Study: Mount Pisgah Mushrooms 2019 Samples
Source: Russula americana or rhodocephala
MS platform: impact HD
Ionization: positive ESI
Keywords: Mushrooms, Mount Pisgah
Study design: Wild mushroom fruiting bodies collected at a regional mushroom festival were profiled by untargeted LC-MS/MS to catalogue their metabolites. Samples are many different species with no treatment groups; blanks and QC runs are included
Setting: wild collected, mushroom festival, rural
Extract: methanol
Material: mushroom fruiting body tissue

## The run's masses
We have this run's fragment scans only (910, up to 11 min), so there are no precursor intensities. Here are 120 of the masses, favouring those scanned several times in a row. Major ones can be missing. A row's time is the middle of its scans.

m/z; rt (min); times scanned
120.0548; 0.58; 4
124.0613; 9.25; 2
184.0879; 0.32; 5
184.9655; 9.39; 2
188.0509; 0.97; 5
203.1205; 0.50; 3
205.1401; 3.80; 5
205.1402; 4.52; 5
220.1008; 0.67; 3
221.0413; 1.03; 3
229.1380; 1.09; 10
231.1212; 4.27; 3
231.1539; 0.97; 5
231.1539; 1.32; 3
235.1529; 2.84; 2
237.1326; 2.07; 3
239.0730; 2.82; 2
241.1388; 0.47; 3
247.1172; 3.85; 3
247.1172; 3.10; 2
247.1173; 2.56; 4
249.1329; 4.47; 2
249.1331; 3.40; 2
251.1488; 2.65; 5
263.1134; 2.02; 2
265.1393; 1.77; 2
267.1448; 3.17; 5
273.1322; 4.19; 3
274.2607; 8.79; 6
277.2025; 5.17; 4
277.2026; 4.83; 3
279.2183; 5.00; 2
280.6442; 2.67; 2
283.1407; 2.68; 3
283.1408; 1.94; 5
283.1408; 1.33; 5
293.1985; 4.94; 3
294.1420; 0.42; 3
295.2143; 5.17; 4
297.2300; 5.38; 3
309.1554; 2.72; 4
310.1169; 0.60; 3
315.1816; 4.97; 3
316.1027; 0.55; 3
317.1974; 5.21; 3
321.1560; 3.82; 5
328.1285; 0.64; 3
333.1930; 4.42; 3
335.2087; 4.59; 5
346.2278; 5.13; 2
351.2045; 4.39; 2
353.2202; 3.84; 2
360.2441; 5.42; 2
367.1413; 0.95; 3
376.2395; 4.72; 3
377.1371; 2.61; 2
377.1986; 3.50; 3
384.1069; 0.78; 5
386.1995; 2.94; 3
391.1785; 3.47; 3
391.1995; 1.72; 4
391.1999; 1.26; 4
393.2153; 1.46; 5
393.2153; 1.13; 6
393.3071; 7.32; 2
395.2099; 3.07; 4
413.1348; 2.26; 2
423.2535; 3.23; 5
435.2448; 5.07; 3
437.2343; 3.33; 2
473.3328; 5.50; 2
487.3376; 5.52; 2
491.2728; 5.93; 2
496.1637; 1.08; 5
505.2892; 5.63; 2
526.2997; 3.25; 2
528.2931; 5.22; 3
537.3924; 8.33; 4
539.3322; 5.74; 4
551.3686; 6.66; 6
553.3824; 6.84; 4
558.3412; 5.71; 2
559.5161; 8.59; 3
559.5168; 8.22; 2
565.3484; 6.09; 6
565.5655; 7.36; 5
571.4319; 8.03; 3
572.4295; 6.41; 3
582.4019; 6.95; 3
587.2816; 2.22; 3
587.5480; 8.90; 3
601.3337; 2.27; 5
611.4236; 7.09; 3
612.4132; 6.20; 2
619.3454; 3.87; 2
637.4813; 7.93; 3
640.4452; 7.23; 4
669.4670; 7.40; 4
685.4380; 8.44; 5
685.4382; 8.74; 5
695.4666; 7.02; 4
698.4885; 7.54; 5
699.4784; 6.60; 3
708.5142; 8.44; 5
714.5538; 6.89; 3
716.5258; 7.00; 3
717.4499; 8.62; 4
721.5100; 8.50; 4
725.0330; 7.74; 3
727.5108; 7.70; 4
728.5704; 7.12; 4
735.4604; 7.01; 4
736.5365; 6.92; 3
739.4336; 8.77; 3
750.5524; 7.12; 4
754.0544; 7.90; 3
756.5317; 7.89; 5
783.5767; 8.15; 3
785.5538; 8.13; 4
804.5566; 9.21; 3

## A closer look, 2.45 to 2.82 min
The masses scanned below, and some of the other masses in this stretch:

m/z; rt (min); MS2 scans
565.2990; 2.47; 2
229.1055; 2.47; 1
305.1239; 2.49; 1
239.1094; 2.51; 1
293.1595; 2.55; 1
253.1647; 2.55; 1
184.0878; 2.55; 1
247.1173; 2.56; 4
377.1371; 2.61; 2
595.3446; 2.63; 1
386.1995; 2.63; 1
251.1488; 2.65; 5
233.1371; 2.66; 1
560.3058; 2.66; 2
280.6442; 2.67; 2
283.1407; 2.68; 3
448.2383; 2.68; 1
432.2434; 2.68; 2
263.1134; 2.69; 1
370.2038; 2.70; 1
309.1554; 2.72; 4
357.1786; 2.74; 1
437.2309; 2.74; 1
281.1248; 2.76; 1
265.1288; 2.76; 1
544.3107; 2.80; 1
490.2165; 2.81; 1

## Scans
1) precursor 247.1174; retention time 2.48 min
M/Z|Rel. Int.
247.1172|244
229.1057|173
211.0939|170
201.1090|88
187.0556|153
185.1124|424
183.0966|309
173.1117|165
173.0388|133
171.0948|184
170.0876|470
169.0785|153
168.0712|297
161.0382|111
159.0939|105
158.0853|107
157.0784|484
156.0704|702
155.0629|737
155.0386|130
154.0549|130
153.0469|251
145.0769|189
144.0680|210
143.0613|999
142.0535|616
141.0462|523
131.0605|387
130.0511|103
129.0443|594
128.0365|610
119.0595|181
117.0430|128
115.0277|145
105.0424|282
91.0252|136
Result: Mass differences fit H2O to 229.1057. Fragments with one fitting formula: 131.0605 C8H7N2+, 129.0443 C8H5N2+.

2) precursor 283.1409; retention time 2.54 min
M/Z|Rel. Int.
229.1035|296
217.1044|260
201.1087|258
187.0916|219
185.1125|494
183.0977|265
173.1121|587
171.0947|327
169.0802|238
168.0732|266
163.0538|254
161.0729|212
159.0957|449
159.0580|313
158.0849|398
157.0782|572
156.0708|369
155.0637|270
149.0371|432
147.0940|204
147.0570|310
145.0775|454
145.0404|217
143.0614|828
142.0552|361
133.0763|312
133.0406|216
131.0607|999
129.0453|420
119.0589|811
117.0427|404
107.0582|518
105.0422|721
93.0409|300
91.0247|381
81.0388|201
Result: Tentative composition C12H19N4O4+. Another ion of the same compound would help confirm this.

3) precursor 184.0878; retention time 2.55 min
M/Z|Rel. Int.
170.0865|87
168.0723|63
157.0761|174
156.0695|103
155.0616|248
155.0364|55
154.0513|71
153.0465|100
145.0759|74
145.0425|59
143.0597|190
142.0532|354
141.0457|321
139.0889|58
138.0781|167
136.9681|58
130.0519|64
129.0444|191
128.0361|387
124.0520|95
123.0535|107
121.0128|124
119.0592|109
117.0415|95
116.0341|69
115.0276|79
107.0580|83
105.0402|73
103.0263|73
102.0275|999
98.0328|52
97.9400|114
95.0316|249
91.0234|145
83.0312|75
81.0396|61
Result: Mass differences fit HCN to 157.0761. Fragments with one fitting formula: 157.0761 C10H9N2+, 143.0597 C9H7N2+, 129.0444 C8H5N2+.

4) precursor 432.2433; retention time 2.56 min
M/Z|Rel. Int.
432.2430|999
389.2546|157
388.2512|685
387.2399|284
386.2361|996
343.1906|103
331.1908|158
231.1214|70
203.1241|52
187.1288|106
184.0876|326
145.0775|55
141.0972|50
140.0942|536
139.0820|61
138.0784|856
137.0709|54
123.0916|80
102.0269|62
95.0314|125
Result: Mass differences fit CO2 to 388.2512, CH2O2 to 386.2361. Fragments with one fitting formula: 123.0916 C7H11N2+.

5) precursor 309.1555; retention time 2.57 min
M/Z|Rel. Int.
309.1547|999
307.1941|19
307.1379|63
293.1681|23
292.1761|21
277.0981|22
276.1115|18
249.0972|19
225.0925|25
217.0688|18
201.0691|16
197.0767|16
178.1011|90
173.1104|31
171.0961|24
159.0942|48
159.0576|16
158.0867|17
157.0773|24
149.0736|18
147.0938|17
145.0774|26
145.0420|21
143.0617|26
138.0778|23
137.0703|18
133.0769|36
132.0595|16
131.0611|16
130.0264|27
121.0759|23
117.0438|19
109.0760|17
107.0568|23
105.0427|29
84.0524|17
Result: Fragments with one fitting formula: 121.0759 C7H9N2+, 109.0760 C6H9N2+.

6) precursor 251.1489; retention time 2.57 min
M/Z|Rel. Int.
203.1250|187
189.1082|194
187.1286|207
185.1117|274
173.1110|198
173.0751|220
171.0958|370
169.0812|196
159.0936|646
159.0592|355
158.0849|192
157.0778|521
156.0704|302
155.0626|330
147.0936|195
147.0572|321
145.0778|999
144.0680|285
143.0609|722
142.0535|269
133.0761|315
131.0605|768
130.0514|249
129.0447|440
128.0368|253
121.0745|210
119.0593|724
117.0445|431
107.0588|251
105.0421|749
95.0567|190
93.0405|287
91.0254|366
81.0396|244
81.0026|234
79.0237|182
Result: Fragments with one fitting formula: 133.0761 C8H9N2+, 131.0605 C8H7N2+, 117.0445 C7H5N2+.

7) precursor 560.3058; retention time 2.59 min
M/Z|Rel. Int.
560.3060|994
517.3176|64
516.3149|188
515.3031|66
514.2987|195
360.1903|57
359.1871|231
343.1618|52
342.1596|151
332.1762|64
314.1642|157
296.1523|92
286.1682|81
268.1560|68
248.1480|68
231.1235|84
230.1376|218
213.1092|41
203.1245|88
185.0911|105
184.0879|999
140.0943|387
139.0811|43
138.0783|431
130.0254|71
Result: Mass differences fit CO2 to 516.3149, CH2O2 to 514.2987.

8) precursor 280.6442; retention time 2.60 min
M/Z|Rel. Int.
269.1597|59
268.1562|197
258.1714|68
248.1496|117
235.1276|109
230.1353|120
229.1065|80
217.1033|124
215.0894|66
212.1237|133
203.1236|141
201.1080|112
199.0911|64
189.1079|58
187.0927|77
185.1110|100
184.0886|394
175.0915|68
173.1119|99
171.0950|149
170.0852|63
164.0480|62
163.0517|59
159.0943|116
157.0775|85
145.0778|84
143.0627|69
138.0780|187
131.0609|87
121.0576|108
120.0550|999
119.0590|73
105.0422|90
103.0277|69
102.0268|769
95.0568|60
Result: Not annotated.

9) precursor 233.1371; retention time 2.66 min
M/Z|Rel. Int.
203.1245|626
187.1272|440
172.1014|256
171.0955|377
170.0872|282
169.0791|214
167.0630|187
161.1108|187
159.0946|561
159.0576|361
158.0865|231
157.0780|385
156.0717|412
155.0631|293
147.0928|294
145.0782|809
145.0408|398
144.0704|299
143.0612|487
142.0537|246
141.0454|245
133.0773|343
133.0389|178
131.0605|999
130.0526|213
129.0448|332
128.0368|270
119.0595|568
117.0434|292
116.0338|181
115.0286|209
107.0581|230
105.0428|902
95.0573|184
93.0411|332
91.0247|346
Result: Fragments with one fitting formula: 119.0595 C7H7N2+.

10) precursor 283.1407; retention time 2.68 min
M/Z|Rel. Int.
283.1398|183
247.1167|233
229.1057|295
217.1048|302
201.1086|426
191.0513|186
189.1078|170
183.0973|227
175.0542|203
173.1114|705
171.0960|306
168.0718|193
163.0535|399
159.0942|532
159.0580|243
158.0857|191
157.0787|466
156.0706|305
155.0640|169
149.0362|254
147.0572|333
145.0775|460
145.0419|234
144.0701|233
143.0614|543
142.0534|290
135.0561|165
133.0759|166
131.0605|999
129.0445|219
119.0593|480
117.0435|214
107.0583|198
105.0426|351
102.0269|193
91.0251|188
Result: Tentative composition C12H19N4O4+. Another ion of the same compound would help confirm this.

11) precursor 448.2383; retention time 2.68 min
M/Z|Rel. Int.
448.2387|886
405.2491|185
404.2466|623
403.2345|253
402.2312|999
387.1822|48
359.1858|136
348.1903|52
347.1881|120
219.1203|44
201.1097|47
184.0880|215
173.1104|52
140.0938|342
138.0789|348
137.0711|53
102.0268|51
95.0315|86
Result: Mass differences fit CO2 to 404.2466, CH2O2 to 402.2312. Fragments with one fitting formula: 137.0711 C7H9N2O+.

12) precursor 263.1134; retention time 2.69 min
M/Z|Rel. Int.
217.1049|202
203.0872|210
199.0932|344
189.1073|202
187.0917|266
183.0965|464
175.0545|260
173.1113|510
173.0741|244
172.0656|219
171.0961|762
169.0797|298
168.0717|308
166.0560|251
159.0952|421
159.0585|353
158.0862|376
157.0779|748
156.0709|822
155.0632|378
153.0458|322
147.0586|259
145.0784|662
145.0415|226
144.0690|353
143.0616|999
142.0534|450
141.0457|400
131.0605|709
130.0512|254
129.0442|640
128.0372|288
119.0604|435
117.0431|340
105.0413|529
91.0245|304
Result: Tentative composition C12H15N4O3+. Another ion of the same compound would help confirm this. Some main peaks are unassigned, so the spectrum may be mixed.

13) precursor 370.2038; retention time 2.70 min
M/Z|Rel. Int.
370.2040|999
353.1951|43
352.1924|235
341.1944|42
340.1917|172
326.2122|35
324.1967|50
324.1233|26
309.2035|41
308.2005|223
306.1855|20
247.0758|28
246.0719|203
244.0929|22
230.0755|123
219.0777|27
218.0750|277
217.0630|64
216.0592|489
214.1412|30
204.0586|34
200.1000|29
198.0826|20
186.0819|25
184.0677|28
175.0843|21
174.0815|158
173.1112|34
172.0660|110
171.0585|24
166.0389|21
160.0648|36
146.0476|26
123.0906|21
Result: Mass differences fit H2O to 352.1924, CH2O to 340.1917, CH2O2 to 324.1967.

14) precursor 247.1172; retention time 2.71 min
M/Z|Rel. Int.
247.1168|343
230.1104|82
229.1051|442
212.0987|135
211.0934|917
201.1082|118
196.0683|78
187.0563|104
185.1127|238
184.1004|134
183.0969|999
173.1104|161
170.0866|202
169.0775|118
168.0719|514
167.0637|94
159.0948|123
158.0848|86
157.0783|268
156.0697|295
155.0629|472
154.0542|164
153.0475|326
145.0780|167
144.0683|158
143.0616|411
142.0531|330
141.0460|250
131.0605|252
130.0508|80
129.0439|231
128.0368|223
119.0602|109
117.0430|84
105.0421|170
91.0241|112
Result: Mass differences fit H2O to 229.1051. Fragments with one fitting formula: 131.0605 C8H7N2+, 129.0439 C8H5N2+, 119.0602 C7H7N2+.

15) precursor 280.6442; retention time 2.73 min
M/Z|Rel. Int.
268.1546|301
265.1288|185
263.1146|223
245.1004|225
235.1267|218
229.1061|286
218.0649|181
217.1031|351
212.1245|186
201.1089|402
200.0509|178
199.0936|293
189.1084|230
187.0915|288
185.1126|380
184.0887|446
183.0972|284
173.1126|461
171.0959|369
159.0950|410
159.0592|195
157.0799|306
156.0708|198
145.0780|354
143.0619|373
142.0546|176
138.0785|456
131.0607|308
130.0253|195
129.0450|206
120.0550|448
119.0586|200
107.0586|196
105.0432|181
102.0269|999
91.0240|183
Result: No confident match or formula.

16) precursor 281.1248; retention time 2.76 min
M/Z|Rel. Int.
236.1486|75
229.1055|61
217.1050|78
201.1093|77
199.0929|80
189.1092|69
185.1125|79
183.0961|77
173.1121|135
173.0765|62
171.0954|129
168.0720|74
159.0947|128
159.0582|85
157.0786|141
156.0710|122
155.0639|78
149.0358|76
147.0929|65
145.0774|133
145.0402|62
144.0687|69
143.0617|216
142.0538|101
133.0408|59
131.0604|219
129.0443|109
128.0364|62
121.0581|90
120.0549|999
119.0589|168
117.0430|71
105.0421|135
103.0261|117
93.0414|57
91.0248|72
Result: Likely formula C12H16N4O4 ([M+H]+, ion C12H17N4O4+).
Chance of each structure: Olaquindox, Cc1c(C(=O)NCCO)[n+](=O)c2ccccc2n1[O-] as [M+NH4]+: 0.07; CC(C)C(Nc1cc(C(N)=O)ccc1[N+](=O)[O-])C(N)=O as [M+H]+: 0.03; none of these: 0.90

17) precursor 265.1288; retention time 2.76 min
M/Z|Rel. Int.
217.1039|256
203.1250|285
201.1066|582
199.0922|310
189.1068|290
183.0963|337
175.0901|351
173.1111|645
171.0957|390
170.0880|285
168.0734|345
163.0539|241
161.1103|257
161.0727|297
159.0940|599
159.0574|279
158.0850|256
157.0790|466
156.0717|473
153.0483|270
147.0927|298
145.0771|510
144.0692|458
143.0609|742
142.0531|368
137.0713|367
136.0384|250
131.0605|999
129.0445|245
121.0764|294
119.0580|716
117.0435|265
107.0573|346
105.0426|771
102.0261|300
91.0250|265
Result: Assigned ions: 143.0609 C9H7N2+, 137.0713 C7H9N2O+, 131.0605 C8H7N2+. Tentative composition C12H17N4O3+.

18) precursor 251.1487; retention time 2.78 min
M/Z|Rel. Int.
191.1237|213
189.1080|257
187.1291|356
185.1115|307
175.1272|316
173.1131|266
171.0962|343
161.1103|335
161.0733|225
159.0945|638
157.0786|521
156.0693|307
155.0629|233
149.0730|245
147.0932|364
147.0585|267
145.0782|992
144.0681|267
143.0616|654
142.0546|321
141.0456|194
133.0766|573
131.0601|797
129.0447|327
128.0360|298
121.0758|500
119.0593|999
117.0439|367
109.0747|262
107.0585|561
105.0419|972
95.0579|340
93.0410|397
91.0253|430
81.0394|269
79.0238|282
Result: Fragments with one fitting formula: 131.0601 C8H7N2+, 121.0758 C7H9N2+, 117.0439 C7H5N2+.

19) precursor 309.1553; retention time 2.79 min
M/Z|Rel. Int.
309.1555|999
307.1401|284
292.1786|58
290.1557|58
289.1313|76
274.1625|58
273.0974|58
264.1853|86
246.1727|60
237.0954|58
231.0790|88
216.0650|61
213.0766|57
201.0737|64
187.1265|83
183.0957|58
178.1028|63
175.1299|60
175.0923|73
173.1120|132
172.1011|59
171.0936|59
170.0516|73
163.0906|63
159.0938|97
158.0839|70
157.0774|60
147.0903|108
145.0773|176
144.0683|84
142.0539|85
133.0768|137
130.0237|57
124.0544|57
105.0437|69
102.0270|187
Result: Unknown.

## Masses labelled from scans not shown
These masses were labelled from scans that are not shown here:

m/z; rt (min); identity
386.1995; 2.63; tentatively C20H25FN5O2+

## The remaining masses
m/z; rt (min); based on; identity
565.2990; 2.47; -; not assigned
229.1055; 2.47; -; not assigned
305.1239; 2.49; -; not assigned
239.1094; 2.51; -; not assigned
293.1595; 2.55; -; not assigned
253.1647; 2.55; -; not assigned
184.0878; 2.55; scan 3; not assigned
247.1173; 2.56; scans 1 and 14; not assigned
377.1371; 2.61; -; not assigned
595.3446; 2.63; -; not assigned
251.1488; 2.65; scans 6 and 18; not assigned
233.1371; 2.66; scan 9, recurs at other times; not assigned (perhaps background, or a peak's tail)
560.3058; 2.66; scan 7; not assigned
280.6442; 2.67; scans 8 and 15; not assigned
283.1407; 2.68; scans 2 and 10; tentatively C12H19N4O4+
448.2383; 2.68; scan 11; not assigned
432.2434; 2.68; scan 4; not assigned
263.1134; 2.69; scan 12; tentatively C12H15N4O3+ (the spectrum may be mixed)
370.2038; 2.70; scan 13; not assigned
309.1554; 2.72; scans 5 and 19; not assigned
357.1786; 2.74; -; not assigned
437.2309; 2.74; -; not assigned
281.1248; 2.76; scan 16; probably C12H16N4O4 [M+H]+
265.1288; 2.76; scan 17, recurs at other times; tentatively C12H17N4O3+ (perhaps background, or a peak's tail)
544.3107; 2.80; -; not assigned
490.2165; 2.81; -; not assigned